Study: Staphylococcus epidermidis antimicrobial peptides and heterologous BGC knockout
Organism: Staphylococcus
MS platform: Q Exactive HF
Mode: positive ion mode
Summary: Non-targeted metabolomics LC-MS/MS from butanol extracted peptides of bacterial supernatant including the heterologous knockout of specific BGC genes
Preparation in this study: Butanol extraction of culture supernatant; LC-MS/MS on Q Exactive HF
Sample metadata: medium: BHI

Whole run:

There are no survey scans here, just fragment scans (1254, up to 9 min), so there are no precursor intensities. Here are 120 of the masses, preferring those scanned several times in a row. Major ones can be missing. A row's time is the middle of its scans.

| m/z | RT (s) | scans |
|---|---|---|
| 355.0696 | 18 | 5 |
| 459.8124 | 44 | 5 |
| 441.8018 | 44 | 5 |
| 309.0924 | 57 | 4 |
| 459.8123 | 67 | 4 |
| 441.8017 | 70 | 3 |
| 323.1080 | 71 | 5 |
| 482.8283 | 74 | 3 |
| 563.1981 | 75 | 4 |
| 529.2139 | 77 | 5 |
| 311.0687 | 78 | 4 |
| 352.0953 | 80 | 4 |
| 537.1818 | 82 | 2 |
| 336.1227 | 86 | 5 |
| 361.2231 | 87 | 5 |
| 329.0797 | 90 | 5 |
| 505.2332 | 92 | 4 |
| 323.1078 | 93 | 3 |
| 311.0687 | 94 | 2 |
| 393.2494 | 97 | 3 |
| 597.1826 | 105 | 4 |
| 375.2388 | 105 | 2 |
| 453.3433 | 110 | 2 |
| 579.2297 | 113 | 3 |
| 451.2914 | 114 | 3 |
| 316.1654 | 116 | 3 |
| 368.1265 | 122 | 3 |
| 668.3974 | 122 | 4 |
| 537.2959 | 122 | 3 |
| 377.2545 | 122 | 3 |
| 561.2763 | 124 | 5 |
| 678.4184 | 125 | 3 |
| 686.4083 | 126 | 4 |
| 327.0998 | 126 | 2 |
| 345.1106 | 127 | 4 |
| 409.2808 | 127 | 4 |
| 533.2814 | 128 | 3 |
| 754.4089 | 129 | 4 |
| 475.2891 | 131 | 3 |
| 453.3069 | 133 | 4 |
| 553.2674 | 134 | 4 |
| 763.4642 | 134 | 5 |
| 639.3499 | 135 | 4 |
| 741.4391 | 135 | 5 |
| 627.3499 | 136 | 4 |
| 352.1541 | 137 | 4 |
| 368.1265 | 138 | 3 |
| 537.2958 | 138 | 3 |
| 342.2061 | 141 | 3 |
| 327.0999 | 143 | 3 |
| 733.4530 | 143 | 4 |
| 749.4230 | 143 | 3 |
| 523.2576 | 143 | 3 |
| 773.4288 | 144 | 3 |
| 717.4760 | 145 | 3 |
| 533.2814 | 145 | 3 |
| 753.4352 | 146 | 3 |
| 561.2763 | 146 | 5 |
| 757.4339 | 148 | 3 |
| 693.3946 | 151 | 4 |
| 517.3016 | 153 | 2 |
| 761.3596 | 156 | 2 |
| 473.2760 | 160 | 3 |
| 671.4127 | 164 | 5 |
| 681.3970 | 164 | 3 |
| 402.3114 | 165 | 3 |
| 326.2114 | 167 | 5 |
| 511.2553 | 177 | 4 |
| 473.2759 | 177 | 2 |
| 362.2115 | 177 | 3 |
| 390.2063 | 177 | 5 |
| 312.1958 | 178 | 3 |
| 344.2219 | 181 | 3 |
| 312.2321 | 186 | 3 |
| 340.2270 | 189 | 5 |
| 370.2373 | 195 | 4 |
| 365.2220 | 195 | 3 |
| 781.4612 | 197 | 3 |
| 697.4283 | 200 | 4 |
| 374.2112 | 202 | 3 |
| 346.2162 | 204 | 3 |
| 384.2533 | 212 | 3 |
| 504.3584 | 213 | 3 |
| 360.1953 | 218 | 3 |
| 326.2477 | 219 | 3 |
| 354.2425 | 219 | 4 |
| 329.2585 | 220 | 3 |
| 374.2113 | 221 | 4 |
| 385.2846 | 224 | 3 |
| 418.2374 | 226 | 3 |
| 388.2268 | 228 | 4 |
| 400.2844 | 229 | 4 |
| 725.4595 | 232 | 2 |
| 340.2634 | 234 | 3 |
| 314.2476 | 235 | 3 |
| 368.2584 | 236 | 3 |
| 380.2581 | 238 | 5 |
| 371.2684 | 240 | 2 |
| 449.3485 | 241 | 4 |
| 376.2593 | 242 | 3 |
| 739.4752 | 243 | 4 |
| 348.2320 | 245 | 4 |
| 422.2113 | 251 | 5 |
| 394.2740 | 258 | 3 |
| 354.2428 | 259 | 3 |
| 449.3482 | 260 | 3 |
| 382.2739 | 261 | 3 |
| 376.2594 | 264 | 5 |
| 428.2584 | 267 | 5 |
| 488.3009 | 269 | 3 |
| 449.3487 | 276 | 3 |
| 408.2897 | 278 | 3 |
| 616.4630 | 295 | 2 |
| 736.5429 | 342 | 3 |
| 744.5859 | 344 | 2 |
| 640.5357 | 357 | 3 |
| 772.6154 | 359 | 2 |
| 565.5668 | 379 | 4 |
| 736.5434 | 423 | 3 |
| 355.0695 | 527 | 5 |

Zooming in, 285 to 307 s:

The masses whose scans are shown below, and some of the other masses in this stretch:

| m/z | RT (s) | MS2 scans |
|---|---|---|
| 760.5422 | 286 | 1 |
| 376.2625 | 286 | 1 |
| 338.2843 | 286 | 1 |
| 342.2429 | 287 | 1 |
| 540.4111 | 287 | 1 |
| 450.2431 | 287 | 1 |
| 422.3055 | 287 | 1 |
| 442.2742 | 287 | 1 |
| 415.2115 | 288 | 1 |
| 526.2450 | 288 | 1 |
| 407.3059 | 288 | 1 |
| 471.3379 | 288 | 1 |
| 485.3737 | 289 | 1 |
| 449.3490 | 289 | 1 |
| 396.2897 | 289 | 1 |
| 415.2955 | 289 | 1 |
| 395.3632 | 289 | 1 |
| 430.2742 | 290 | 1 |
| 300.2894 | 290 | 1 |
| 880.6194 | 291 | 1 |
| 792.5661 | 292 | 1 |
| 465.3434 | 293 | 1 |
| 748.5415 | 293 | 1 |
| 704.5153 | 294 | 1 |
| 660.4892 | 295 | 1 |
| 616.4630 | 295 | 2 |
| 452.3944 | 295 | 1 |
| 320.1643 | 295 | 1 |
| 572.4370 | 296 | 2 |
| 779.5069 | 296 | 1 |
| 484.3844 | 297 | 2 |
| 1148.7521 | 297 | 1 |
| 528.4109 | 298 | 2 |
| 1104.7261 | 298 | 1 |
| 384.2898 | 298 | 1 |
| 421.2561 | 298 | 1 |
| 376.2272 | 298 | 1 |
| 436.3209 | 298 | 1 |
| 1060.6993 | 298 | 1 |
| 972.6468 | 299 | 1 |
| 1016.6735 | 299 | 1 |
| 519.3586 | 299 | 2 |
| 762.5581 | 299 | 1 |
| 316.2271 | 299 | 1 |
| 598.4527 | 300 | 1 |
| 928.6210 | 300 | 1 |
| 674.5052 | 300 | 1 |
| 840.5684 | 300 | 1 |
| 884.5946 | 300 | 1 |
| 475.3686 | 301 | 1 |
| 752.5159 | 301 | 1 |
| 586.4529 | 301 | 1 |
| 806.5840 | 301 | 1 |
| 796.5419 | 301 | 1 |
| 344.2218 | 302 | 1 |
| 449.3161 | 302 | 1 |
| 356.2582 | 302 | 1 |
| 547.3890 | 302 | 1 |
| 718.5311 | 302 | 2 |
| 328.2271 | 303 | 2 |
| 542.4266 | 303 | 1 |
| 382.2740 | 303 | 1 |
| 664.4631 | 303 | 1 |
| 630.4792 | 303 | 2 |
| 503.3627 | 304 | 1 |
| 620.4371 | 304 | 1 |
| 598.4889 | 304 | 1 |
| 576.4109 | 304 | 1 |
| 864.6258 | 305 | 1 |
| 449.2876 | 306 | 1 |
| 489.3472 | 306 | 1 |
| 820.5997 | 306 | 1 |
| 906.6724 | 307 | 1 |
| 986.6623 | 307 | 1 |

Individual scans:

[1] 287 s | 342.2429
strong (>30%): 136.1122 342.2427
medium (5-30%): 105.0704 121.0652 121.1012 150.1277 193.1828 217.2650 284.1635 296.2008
Mass differences fit C2H6O to 296.2008. Ranked ion formulas (unconfirmed): C22H32NO2+, score 0.78. Top candidate: [M+H]+ of C22H31NO2. Assuming C22H32NO2+: assigned product ions: 296.2008 C20H26NO+, 150.1277 C10H16N+, 136.1122 C9H14N+, 121.1012 C9H13+, 121.0652 C8H9O+, 105.0704 C8H9+. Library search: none.

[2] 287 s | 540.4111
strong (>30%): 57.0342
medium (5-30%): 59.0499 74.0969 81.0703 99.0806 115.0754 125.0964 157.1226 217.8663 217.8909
Ion C27H58NO9+, likely [M+NH4]+ of C27H54O9; structure open. Confidence 0.85. Likely class: Organooxygen compounds.
Structure candidates for C27H54O9 [M+NH4]+, most likely first: C=CCOCC(C)OCC(C)OCC(C)OCC(C)OCC(C)OCC(C)OCC(C)OCC(C)O (in silico) 0.19 | C=CCOC(C)COC(C)COC(C)COC(C)COC(C)COC(C)COC(C)COC(C)CO (in silico) 0.03 | other 0.78
Peak formulas, by exact mass: 57.0342: C3H5O+ | 59.0499: C3H7O+ | 81.0703: C6H9+ | 99.0806: C6H11O+ | 115.0754: C6H11O2+ | 125.0964: C8H13O+ | 157.1226: C9H17O2+

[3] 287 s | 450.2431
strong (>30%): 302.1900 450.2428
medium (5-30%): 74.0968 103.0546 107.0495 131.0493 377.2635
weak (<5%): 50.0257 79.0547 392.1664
Small ions: 107.0495 C7H7O+, 103.0546 C8H7+, 79.0547 C6H7+, 74.0968 C4H12N+. No confident formula. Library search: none.

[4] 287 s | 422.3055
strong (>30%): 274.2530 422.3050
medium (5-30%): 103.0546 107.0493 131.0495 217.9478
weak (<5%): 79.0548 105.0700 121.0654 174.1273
Ion formula probably C28H40NO2+. Confidence 0.66.
Peak formulas, by exact mass: 79.0548: C6H7+ | 103.0546: C8H7+ | 105.0700: C8H9+ | 107.0493: C7H7O+ | 121.0654: C8H9O+ | 131.0495: C9H7O+ | 174.1273: C12H16N+ | 274.2530: C19H32N+ | 422.3050: C28H40NO2+ (precursor)

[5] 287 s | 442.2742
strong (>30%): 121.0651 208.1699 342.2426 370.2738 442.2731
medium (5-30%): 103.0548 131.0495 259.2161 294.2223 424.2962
Small ions: 121.0651 C8H9O+, 103.0548 C8H7+. No confident formula. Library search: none.

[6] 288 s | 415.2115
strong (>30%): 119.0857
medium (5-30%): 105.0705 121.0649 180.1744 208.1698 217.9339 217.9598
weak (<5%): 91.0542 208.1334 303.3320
Ion formula probably C24H31O6+. Confidence 0.71.
Structure candidates, most likely first: Schizandrin, COc1cc2c(c(OC)c1OC)-c1c(cc(OC)c(OC)c1OC)CC(C)(O)C(C)C2 as [M+H-H2O]+ 0.24 | CCc1ccc(C2OC3COC(c4ccc(CC)cc4)OC3C(C(O)CO)O2)cc1 as [M+H]+ 0.05 | Dimethyldibenzylidene sorbitol, Cc1ccc(C2OC3COC(c4ccc(C)c(C)c4)OC3C(C(O)CO)O2)cc1C as [M+H]+ 0.05 | other 0.66
Peak formulas, by exact mass: 105.0705: C8H9+ | 119.0857: C9H11+ | 121.0649: C8H9O+

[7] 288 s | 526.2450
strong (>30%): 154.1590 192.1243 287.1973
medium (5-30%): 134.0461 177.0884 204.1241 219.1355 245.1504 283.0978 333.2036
Small ions: 154.1590 C10H20N+, 134.0461 C5H4N5+. No confident formula. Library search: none.

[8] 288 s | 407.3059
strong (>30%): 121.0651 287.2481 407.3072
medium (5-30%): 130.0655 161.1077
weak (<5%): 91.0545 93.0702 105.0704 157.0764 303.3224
Level 4: C27H38N2O | [M+H]+.
Peak formulas, by exact mass: 91.0545: C7H7+ | 93.0702: C7H9+ | 105.0704: C8H9+ | 121.0651: C8H9O+ | 130.0655: C9H8N+ | 157.0764: C10H9N2+ | 161.1077: C10H13N2+ | 287.2481: C19H31N2+ | 407.3072: C27H39N2O+ (precursor)

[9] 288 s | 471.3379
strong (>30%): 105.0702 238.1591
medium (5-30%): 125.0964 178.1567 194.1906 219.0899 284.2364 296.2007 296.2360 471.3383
Small ions: 125.0964 C8H13O+, 105.0702 C8H9+. No confident formula. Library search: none.

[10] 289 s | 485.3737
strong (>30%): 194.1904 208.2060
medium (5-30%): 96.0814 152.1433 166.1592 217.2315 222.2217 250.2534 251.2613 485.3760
Ranked ion formulas (unconfirmed): C30H49N2O3+, score 0.68. Top candidate: [M+H]+ of C30H48N2O3. Assuming C30H49N2O3+: peaks explained: 250.2534 C17H32N+, 222.2217 C15H28N+, 208.2060 C14H26N+, 194.1904 C13H24N+, 166.1592 C11H20N+, 152.1433 C10H18N+, 96.0814 C6H10N+. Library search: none.

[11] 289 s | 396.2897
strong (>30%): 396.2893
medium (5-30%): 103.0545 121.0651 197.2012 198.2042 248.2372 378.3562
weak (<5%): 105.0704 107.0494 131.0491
Ion C26H38NO2+, likely [M+H]+ of C26H37NO2; structure open. Confidence 0.78.
Peak formulas, by exact mass: 103.0545: C8H7+ | 105.0704: C8H9+ | 107.0494: C7H7O+ | 121.0651: C8H9O+ | 131.0491: C9H7O+ | 248.2372: C17H30N+ | 396.2893: C26H38NO2+ (precursor)

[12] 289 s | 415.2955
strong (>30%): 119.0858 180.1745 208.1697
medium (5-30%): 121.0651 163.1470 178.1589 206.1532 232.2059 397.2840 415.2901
Ion formula probably C25H39N2O3+. Confidence 0.83.
Peak formulas, by exact mass: 119.0858: C9H11+ | 121.0651: C8H9O+ | 178.1589: C12H20N+ | 180.1745: C12H22N+ | 208.1697: C13H22NO+ | 232.2059: C16H26N+

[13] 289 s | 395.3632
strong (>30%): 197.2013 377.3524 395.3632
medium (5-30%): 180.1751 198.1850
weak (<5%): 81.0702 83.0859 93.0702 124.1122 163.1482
Ion formula probably C24H47N2O2+. Confidence 0.78.
Structure candidates for C24H46N2O2 [M+H]+, most likely first: 1,14-diazacyclohexacosane-2,15-dione, O=C1CCCCCCCCCCCNC(=O)CCCCCCCCCCCN1 0.35 | other 0.65
Peak formulas, by exact mass: 180.1751: C12H22N+ | 197.2013: C12H25N2+ | 198.1850: C12H24NO+ | 395.3632: C24H47N2O2+ (precursor)

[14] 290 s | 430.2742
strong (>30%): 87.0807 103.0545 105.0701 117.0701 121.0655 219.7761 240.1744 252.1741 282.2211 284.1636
Small ions: 121.0655 C8H9O+, 117.0701 C9H9+, 105.0701 C8H9+, 103.0545 C8H7+, 87.0807 C5H11O+. No confident formula. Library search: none.

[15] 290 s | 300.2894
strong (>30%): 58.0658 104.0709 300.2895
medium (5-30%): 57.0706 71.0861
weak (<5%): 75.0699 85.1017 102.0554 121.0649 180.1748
Ion formula C18H38NO2+; adduct and structure open. Confidence 1.00.
Structure candidates, most likely first: laurcetium, CCCCCCCCCCCC[N+](C)(C)CC(=O)OCC as [M]+ 0.06 | carboxymethyl-dimethyl-tetradecylazanium, CCCCCCCCCCCCCC[N+](C)(C)CC(=O)O as [M+H]+ 0.04 | other 0.90
Peak formulas, by exact mass: 57.0706: C4H9+ | 58.0658: C3H8N+ | 71.0861: C5H11+ | 85.1017: C6H13+ | 104.0709: C4H10NO2+ | 300.2895: C18H38NO2+ (precursor)

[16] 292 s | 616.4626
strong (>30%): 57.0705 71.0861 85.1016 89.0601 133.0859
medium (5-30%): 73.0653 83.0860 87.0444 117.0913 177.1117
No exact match. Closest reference: Polidocanol, CCCCCCCCCCCCOCCOCCOCCOCCOCCOCCOCCOCCOCCO ([M+NH4]+ 600.4681), shifted by +15.9949 (+O). That gives C30H62O11 ([M+NH4]+). Most simply an extra oxygen (hydroxylated or oxidized form), position undetermined. Treat the relationship as a lead only.
Peak formulas, by exact mass: 57.0705: C4H9+ | 71.0861: C5H11+ | 73.0653: C4H9O+ | 83.0860: C6H11+ | 85.1016: C6H13+ | 87.0444: C4H7O2+ | 89.0601: C4H9O2+ | 117.0913: C6H13O2+ | 133.0859: C6H13O3+ | 177.1117: C8H17O4+

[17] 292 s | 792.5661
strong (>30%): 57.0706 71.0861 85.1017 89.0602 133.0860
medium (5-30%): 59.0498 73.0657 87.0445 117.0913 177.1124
Tentatively CCCCCCCCCCOCCOCCOCCOCCOCCOCCOCCOCCOCCOCCOCCOCCOCCOCCO or a related isomer (C38H78O15, [M+NH4]+). Confidence 0.70. Likely class: Organooxygen compounds.
Peak formulas, by exact mass: 57.0706: C4H9+ | 59.0498: C3H7O+ | 71.0861: C5H11+ | 73.0657: C4H9O+ | 85.1017: C6H13+ | 87.0445: C4H7O2+ | 89.0602: C4H9O2+ | 117.0913: C6H13O2+ | 133.0860: C6H13O3+ | 177.1124: C8H17O4+

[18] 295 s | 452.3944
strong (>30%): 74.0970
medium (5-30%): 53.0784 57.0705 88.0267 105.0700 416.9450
Small ions: 105.0700 C8H9+, 74.0970 C4H12N+, 57.0705 C4H9+. No confident formula. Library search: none.

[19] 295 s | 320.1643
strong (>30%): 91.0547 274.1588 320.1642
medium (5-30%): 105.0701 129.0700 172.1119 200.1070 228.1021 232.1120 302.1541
Ion C21H22NO2+, likely [M+H]+ of C21H21NO2; structure open. Confidence 0.84.
Peak formulas, by exact mass: 91.0547: C7H7+ | 105.0701: C8H9+ | 129.0700: C10H9+ | 172.1119: C12H14N+ | 200.1070: C13H14NO+ | 228.1021: C14H14NO2+ (C7H8 lost) | 232.1120: C17H14N+ (C4H8O2 lost) | 274.1588: C20H20N+ (CH2O2 lost) | 302.1541: C21H20NO+ (H2O lost) | 320.1642: C21H22NO2+ (precursor)

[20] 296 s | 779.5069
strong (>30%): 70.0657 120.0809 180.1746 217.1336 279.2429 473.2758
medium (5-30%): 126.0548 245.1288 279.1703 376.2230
Small ions: 126.0548 C6H8NO2+, 120.0809 C8H10N+, 70.0657 C4H8N+. Commonly read as 120.0809 (phenylalanine immonium), 70.0657 (proline immonium), though other structures fit. No confident formula. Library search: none.

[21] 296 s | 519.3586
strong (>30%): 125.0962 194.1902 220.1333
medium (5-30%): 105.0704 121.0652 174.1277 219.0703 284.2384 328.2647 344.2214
Small ions: 174.1277 C12H16N+, 125.0962 C8H13O+, 121.0652 C8H9O+, 105.0704 C8H9+. No confident formula. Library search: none.

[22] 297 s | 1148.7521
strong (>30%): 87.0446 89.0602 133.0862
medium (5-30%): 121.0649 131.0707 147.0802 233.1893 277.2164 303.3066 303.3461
Small ions: 133.0862 C6H13O3+, 131.0707 C6H11O3+, 121.0649 C8H9O+, 89.0602 C4H9O2+, 87.0446 C4H7O2+. Commonly read as 133.0862 (polyethylene glycol unit), 89.0602 (polyethylene glycol unit), though other structures fit. No confident formula. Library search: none.

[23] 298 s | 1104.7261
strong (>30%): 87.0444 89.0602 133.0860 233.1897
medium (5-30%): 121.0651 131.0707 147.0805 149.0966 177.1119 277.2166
[M+NH4]+ of C54H102O21; best candidate, uncertain: CC(C)(C)CC(C)(C)c1ccc(OCCOCCOCCOCCOCCOCCOCCOCCOCCOCCOCCOCCOCCOCCOCCOCCOCCOCCOCCOCCO)cc1. Confidence 0.52.
Structure candidates for C54H102O21 [M+NH4]+, most likely first: CC(C)(C)CC(C)(C)c1ccc(OCCOCCOCCOCCOCCOCCOCCOCCOCCOCCOCCOCCOCCOCCOCCOCCOCCOCCOCCOCCO)cc1 0.52 | CCCCCCCCc1ccc(OCCOCCOCCOCCOCCOCCOCCOCCOCCOCCOCCOCCOCCOCCOCCOCCOCCOCCOCCOCCO)cc1 0.06 | other 0.42
Peak formulas, by exact mass: 87.0444: C4H7O2+ | 89.0602: C4H9O2+ | 121.0651: C8H9O+ | 131.0707: C6H11O3+ | 133.0860: C6H13O3+ | 147.0805: C10H11O+ | 149.0966: C10H13O+ | 177.1119: C8H17O4+ | 233.1897: C16H25O+ | 277.2166: C18H29O2+

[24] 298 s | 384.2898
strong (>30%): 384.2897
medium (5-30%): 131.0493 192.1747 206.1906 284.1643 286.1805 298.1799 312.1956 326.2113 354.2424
Ion formula C25H38NO2+; adduct and structure open. Confidence 0.90.
Peak formulas, by exact mass: 131.0493: C9H7O+ | 192.1747: C13H22N+ | 206.1906: C14H24N+ | 284.1643: C18H22NO2+ | 286.1805: C18H24NO2+ (C7H14 lost) | 384.2897: C25H38NO2+ (precursor)

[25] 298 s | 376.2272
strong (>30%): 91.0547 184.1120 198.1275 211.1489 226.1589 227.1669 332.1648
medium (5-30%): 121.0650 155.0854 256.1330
Small ions: 121.0650 C8H9O+, 91.0547 C7H7+. Commonly read as 91.0547 (benzyl or tropylium), though other structures fit. No confident formula. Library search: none.

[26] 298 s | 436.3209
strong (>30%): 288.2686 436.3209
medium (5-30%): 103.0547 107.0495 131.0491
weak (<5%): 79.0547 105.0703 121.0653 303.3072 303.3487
Ion formula C29H42NO2+; adduct and structure open. Confidence 0.99.
Peak formulas, by exact mass: 79.0547: C6H7+ | 103.0547: C8H7+ | 105.0703: C8H9+ | 107.0495: C7H7O+ | 121.0653: C8H9O+ | 131.0491: C9H7O+ | 288.2686: C20H34N+ | 436.3209: C29H42NO2+ (precursor)

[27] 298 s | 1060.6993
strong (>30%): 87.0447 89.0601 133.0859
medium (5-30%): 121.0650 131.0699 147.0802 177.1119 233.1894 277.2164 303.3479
[M+NH4]+ of C52H98O20; best candidate, uncertain: CC(C)(C)CC(C)(C)c1ccc(OCCOCCOCCOCCOCCOCCOCCOCCOCCOCCOCCOCCOCCOCCOCCOCCOCCOCCOCCO)cc1. Confidence 0.52.
Structure candidates for C52H98O20 [M+NH4]+, most likely first: CC(C)(C)CC(C)(C)c1ccc(OCCOCCOCCOCCOCCOCCOCCOCCOCCOCCOCCOCCOCCOCCOCCOCCOCCOCCOCCO)cc1 0.52 | CCCCCCCCc1ccc(OCCOCCOCCOCCOCCOCCOCCOCCOCCOCCOCCOCCOCCOCCOCCOCCOCCOCCOCCO)cc1 0.11 | other 0.37
Peak formulas, by exact mass: 87.0447: C4H7O2+ | 89.0601: C4H9O2+ | 121.0650: C8H9O+ | 131.0699: C6H11O3+ | 133.0859: C6H13O3+ | 147.0802: C10H11O+ | 177.1119: C8H17O4+ | 277.2164: C18H29O2+

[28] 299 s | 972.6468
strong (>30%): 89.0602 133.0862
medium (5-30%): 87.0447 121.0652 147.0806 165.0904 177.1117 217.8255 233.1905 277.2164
Ion formula probably C48H94NO18+. Confidence 0.71.
Structure candidates for C48H90O18 [M+NH4]+, most likely first: CC(C)(C)CC(C)(C)c1ccc(OCCOCCOCCOCCOCCOCCOCCOCCOCCOCCOCCOCCOCCOCCOCCOCCOCCO)cc1 0.41 | CCCCCCCCc1ccc(OCCOCCOCCOCCOCCOCCOCCOCCOCCOCCOCCOCCOCCOCCOCCOCCOCCO)cc1 0.09 | other 0.50
Peak formulas, by exact mass: 87.0447: C4H7O2+ | 89.0602: C4H9O2+ | 121.0652: C8H9O+ | 133.0862: C6H13O3+ | 147.0806: C10H11O+ | 177.1117: C8H17O4+ | 233.1905: C16H25O+ | 277.2164: C18H29O2+

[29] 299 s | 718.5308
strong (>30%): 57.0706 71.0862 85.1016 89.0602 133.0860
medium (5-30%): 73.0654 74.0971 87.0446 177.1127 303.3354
Ion C35H76NO13+, likely [M+NH4]+ of C35H72O13; structure open. Confidence 0.98. Likely class: Organooxygen compounds.
Structure candidates for C35H72O13 [M+NH4]+, most likely first: CCCCCCCCCCCOCCOCCOCCOCCOCCOCCOCCOCCOCCOCCOCCOCCO 0.48 | other 0.52
Peak formulas, by exact mass: 57.0706: C4H9+ | 71.0862: C5H11+ | 73.0654: C4H9O+ | 85.1016: C6H13+ | 87.0446: C4H7O2+ | 89.0602: C4H9O2+ | 133.0860: C6H13O3+ | 177.1127: C8H17O4+

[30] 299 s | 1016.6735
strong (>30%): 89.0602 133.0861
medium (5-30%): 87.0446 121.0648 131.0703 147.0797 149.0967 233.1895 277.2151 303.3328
Ion C50H98NO19+, likely [M+NH4]+ of C50H94O19; structure open. Confidence 0.88.
Structure candidates for C50H94O19 [M+NH4]+, most likely first: CC(C)(C)CC(C)(C)c1ccc(OCCOCCOCCOCCOCCOCCOCCOCCOCCOCCOCCOCCOCCOCCOCCOCCOCCOCCO)cc1 0.48 | CCCCCCCCc1ccc(OCCOCCOCCOCCOCCOCCOCCOCCOCCOCCOCCOCCOCCOCCOCCOCCOCCOCCO)cc1 0.21 | other 0.31
Peak formulas, by exact mass: 87.0446: C4H7O2+ | 89.0602: C4H9O2+ | 121.0648: C8H9O+ | 131.0703: C6H11O3+ | 133.0861: C6H13O3+ | 149.0967: C10H13O+

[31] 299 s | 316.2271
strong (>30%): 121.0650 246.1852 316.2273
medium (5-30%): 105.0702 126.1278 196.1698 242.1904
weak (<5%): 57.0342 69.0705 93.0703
Ion formula C20H30NO2+; adduct and structure open. Confidence 0.99. Likely class: Phenols.
Peak formulas, by exact mass: 57.0342: C3H5O+ | 93.0703: C7H9+ | 105.0702: C8H9+ | 121.0650: C8H9O+ | 126.1278: C8H16N+ | 196.1698: C12H22NO+ | 242.1904: C17H24N+ (C3H6O2 lost) | 246.1852: C16H24NO+ (C4H6O lost) | 316.2273: C20H30NO2+ (precursor)

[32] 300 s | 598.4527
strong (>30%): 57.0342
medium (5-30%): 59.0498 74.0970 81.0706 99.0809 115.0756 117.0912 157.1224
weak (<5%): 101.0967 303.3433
Ion formula C30H64NO10+; adduct and structure open. Confidence 0.95. Likely class: Organooxygen compounds.
Peak formulas, by exact mass: 57.0342: C3H5O+ | 59.0498: C3H7O+ | 81.0706: C6H9+ | 99.0809: C6H11O+ | 115.0756: C6H11O2+ | 117.0912: C6H13O2+ | 157.1224: C9H17O2+

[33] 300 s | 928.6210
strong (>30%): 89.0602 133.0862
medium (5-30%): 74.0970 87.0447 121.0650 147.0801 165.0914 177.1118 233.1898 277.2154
Ion C46H90NO17+, likely [M+NH4]+ of C46H86O17; structure open. Confidence 0.75.
Structure candidates for C46H86O17 [M+NH4]+, most likely first: CC(C)(C)CC(C)(C)c1ccc(OCCOCCOCCOCCOCCOCCOCCOCCOCCOCCOCCOCCOCCOCCOCCOCCO)cc1 0.32 | CCCCCCCCc1ccc(OCCOCCOCCOCCOCCOCCOCCOCCOCCOCCOCCOCCOCCOCCOCCOCCO)cc1 0.14 | other 0.54
Peak formulas, by exact mass: 87.0447: C4H7O2+ | 89.0602: C4H9O2+ | 121.0650: C8H9O+ | 133.0862: C6H13O3+ | 147.0801: C10H11O+ | 165.0914: C10H13O2+ | 177.1118: C8H17O4+ | 233.1898: C16H25O+

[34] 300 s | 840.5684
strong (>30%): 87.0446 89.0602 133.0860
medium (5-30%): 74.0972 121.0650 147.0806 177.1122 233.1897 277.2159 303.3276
Ion C42H82NO15+, likely [M+NH4]+ of C42H78O15; structure open. Confidence 0.72.
Peak formulas, by exact mass: 87.0446: C4H7O2+ | 89.0602: C4H9O2+ | 121.0650: C8H9O+ | 133.0860: C6H13O3+ | 147.0806: C10H11O+ | 177.1122: C8H17O4+ | 233.1897: C16H25O+

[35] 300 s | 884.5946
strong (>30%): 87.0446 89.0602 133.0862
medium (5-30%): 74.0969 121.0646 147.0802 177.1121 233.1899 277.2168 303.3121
[M+NH4]+ of C44H82O16; best candidate, uncertain: CC(C)(C)CC(C)(C)c1ccc(OCCOCCOCCOCCOCCOCCOCCOCCOCCOCCOCCOCCOCCOCCOCCO)cc1. Confidence 0.54.
Structure candidates for C44H82O16 [M+NH4]+, most likely first: CC(C)(C)CC(C)(C)c1ccc(OCCOCCOCCOCCOCCOCCOCCOCCOCCOCCOCCOCCOCCOCCOCCO)cc1 0.54 | other 0.46
Peak formulas, by exact mass: 87.0446: C4H7O2+ | 89.0602: C4H9O2+ | 121.0646: C8H9O+ | 133.0862: C6H13O3+ | 147.0802: C10H11O+ | 177.1121: C8H17O4+ | 233.1899: C16H25O+ | 277.2168: C18H29O2+

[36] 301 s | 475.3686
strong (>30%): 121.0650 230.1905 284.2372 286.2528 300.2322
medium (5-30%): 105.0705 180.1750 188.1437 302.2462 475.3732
Ranked ion formulas (unconfirmed): C32H47N2O+, score 0.62. Top candidate: [M+H]+ of C32H46N2O. Assuming C32H47N2O+: assigned ions: 300.2322 C20H30NO+, 286.2528 C20H32N+, 284.2372 C20H30N+, 230.1905 C16H24N+, 188.1437 C13H18N+, 180.1750 C12H22N+, 121.0650 C8H9O+, 105.0705 C8H9+. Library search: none.

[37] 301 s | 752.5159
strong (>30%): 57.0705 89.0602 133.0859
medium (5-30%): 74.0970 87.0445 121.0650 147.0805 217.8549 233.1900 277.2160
[M+NH4]+ of C38H70O13, probably CC(C)(C)CC(C)(C)c1ccc(OCCOCCOCCOCCOCCOCCOCCOCCOCCOCCOCCOCCO)cc1. Confidence 0.74. Likely class: Benzene and substituted derivatives.
Structure candidates for C38H70O13 [M+NH4]+, most likely first: CC(C)(C)CC(C)(C)c1ccc(OCCOCCOCCOCCOCCOCCOCCOCCOCCOCCOCCOCCO)cc1 0.74 | CCCCCCCCc1ccc(OCCOCCOCCOCCOCCOCCOCCOCCOCCOCCOCCOCCO)cc1 0.04 | other 0.22
Peak formulas, by exact mass: 57.0705: C4H9+ from *C(C)(C)C | 87.0445: C4H7O2+ | 89.0602: C4H9O2+ from *CCOCCO | 121.0650: C8H9O+ | 133.0859: C6H13O3+ from *CCOCCOCCO | 147.0805: C10H11O+ | 233.1900: C16H25O+ from *CCOc1ccc(C(C)(C)CC(C)(C)C)cc1 | 277.2160: C18H29O2+ from *CCOCCOc1ccc(C(C)(C)CC(C)(C)C)cc1

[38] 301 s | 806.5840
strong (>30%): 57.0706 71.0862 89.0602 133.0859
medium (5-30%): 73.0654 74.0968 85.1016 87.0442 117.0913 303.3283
Tentatively CCCCCCCCCCCOCCOCCOCCOCCOCCOCCOCCOCCOCCOCCOCCOCCOCCOCCO or a related isomer (C39H80O15, [M+NH4]+). Confidence 0.51. Likely class: Organooxygen compounds.
Structure candidates for C39H80O15 [M+NH4]+, most likely first: CCCCCCCCCCCOCCOCCOCCOCCOCCOCCOCCOCCOCCOCCOCCOCCOCCOCCO 0.38 | other 0.62
Peak formulas, by exact mass: 57.0706: C4H9+ | 71.0862: C5H11+ | 73.0654: C4H9O+ | 85.1016: C6H13+ | 87.0442: C4H7O2+ | 89.0602: C4H9O2+ | 117.0913: C6H13O2+ | 133.0859: C6H13O3+

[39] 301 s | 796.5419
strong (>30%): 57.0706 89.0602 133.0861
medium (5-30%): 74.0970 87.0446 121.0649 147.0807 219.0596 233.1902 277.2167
Ion formula C40H78NO14+; adduct and structure open. Confidence 0.98. Likely class: Benzene and substituted derivatives.
Peak formulas, by exact mass: 57.0706: C4H9+ | 87.0446: C4H7O2+ | 89.0602: C4H9O2+ | 121.0649: C8H9O+ | 133.0861: C6H13O3+ | 147.0807: C10H11O+ | 233.1902: C16H25O+ | 277.2167: C18H29O2+

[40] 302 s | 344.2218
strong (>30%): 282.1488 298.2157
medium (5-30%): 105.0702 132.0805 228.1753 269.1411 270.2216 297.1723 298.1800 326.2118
Ion C21H30NO3+, likely [M+H]+ of C21H29NO3; structure open. Confidence 0.83.
Peak formulas, by exact mass: 105.0702: C8H9+ | 132.0805: C9H10N+ | 228.1753: C16H22N+ | 269.1411: C17H19NO2+• | 270.2216: C19H28N+ (C2H2O3 lost) | 282.1488: C18H20NO2+ | 297.1723: C19H23NO2+• | 326.2118: C21H28NO2+ (H2O lost)

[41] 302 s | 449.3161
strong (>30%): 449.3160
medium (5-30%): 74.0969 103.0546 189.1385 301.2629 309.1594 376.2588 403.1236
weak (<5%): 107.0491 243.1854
Small ions: 107.0491 C7H7O+, 103.0546 C8H7+, 74.0969 C4H12N+. No confident formula. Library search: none.

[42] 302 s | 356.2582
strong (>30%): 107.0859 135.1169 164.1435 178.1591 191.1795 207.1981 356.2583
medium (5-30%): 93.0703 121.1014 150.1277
Ion formula C23H34NO2+; adduct and structure open. Confidence 0.99.
Peak formulas, by exact mass: 93.0703: C7H9+ | 107.0859: C8H11+ | 121.1014: C9H13+ | 135.1169: C10H15+ | 150.1277: C10H16N+ | 164.1435: C11H18N+ | 178.1591: C12H20N+ | 191.1795: C14H23+ | 356.2583: C23H34NO2+ (precursor)

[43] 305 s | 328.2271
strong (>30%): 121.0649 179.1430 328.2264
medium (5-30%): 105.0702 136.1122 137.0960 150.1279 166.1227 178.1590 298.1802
Ion C21H30NO2+, likely [M+H]+ of C21H29NO2; structure open. Confidence 0.71.
Peak formulas, by exact mass: 105.0702: C8H9+ | 121.0649: C8H9O+ | 136.1122: C9H14N+ | 137.0960: C9H13O+ | 150.1279: C10H16N+ | 166.1227: C10H16NO+ | 178.1590: C12H20N+ | 179.1430: C12H19O+ | 298.1802: C19H24NO2+ (C2H6 lost) | 328.2264: C21H30NO2+ (precursor)

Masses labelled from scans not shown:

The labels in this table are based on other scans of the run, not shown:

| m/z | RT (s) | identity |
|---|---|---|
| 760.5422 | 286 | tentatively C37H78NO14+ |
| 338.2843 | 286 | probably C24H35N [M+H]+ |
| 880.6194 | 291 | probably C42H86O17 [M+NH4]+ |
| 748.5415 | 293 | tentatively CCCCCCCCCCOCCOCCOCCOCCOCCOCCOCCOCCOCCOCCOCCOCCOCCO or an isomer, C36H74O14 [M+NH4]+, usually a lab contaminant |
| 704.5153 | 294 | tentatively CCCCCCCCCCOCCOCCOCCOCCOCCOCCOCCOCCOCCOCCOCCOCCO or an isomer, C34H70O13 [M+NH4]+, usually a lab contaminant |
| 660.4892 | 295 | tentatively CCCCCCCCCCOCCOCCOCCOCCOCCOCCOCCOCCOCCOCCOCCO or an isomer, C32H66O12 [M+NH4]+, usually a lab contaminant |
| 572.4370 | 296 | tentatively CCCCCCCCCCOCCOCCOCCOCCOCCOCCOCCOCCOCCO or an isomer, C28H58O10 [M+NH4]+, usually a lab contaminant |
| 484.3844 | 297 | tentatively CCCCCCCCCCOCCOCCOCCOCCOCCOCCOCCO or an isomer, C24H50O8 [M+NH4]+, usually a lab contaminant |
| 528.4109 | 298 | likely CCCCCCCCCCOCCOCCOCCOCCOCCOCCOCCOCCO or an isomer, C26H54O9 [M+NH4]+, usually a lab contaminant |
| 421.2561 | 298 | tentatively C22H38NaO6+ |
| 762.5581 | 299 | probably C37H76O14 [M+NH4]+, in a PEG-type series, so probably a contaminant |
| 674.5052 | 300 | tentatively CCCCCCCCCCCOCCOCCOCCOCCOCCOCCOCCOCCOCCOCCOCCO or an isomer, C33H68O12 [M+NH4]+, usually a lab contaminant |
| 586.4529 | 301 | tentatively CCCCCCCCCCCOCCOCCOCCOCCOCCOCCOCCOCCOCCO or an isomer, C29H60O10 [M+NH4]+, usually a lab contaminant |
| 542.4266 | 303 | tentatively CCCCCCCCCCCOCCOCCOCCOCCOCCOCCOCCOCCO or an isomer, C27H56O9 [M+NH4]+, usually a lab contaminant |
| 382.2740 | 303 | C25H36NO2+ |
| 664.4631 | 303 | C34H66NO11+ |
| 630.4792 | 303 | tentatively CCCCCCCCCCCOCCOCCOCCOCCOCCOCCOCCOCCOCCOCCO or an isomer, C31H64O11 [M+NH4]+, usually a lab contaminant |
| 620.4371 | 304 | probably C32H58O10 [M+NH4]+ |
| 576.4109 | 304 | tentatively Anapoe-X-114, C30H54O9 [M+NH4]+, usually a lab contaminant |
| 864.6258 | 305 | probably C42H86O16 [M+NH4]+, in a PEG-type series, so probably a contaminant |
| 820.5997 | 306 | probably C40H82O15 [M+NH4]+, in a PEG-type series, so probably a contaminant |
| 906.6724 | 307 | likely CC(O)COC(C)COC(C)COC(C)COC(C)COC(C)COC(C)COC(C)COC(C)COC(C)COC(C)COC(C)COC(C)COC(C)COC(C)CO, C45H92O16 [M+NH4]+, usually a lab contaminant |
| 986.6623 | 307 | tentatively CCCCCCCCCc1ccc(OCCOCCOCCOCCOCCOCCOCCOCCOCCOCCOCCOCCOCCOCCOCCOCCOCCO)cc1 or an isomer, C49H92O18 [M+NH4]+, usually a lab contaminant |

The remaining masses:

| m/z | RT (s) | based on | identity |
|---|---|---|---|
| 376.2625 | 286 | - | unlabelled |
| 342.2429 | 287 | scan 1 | unlabelled |
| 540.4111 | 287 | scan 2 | probably C27H54O9 [M+NH4]+ |
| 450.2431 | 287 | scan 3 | unlabelled |
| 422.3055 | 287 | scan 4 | tentatively C28H40NO2+ |
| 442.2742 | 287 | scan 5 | unlabelled |
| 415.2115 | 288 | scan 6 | tentatively C24H31O6+ |
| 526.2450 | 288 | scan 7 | unlabelled |
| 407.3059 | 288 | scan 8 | probably C27H38N2O [M+H]+ |
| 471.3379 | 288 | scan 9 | unlabelled |
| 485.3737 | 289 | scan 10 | unlabelled |
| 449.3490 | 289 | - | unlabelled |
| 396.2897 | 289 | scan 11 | probably C26H37NO2 [M+H]+ |
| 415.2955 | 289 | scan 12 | tentatively C25H39N2O3+ |
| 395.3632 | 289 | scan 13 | tentatively C24H47N2O2+ |
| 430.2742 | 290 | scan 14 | unlabelled |
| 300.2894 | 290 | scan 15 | C18H38NO2+ |
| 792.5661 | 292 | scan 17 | tentatively CCCCCCCCCCOCCOCCOCCOCCOCCOCCOCCOCCOCCOCCOCCOCCOCCOCCO or an isomer, C38H78O15 [M+NH4]+, usually a lab contaminant |
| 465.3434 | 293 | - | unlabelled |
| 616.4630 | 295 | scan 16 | probably C30H62O11 [M+NH4]+, in a PEG-type series, so probably a contaminant |
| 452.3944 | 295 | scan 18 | unlabelled |
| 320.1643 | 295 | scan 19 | probably C21H21NO2 [M+H]+ |
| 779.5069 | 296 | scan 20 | unlabelled |
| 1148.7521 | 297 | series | probably a PEG-type polymer or detergent, in a series 44.026 Da apart in neutral mass |
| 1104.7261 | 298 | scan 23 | tentatively CC(C)(C)CC(C)(C)c1ccc(OCCOCCOCCOCCOCCOCCOCCOCCOCCOCCOCCOCCOCCOCCOCCOCCOCCOCCOCCOCCO)cc1, C54H102O21 [M+NH4]+, usually a lab contaminant |
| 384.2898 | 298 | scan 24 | C25H38NO2+ |
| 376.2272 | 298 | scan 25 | unlabelled |
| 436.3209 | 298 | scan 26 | C29H42NO2+ |
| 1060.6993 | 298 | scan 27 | tentatively CC(C)(C)CC(C)(C)c1ccc(OCCOCCOCCOCCOCCOCCOCCOCCOCCOCCOCCOCCOCCOCCOCCOCCOCCOCCOCCO)cc1, C52H98O20 [M+NH4]+, usually a lab contaminant |
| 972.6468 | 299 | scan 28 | tentatively C48H94NO18+, in a PEG-type series, so probably a contaminant |
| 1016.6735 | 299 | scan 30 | probably C50H94O19 [M+NH4]+, in a PEG-type series, so probably a contaminant |
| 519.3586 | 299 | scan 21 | unlabelled |
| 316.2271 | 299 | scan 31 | C20H30NO2+ |
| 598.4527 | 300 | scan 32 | C30H64NO10+ |
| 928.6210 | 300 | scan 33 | probably C46H86O17 [M+NH4]+, in a PEG-type series, so probably a contaminant |
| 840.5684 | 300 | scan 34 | probably C42H78O15 [M+NH4]+, in a PEG-type series, so probably a contaminant |
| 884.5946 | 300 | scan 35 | tentatively CC(C)(C)CC(C)(C)c1ccc(OCCOCCOCCOCCOCCOCCOCCOCCOCCOCCOCCOCCOCCOCCOCCO)cc1, C44H82O16 [M+NH4]+, usually a lab contaminant |
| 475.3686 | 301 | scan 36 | unlabelled |
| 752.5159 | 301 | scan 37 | likely CC(C)(C)CC(C)(C)c1ccc(OCCOCCOCCOCCOCCOCCOCCOCCOCCOCCOCCOCCO)cc1, C38H70O13 [M+NH4]+, usually a lab contaminant |
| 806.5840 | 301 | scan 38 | tentatively CCCCCCCCCCCOCCOCCOCCOCCOCCOCCOCCOCCOCCOCCOCCOCCOCCOCCO or an isomer, C39H80O15 [M+NH4]+, usually a lab contaminant |
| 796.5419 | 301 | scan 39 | C40H78NO14+, in a PEG-type series, so probably a contaminant |
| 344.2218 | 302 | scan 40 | probably C21H29NO3 [M+H]+ |
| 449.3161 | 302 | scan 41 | unlabelled |
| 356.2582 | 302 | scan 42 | C23H34NO2+ |
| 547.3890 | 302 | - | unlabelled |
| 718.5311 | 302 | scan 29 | probably C35H72O13 [M+NH4]+, in a PEG-type series, so probably a contaminant |
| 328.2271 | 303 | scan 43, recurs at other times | probably C21H29NO2 [M+H]+ (perhaps background, or a peak's tail) |
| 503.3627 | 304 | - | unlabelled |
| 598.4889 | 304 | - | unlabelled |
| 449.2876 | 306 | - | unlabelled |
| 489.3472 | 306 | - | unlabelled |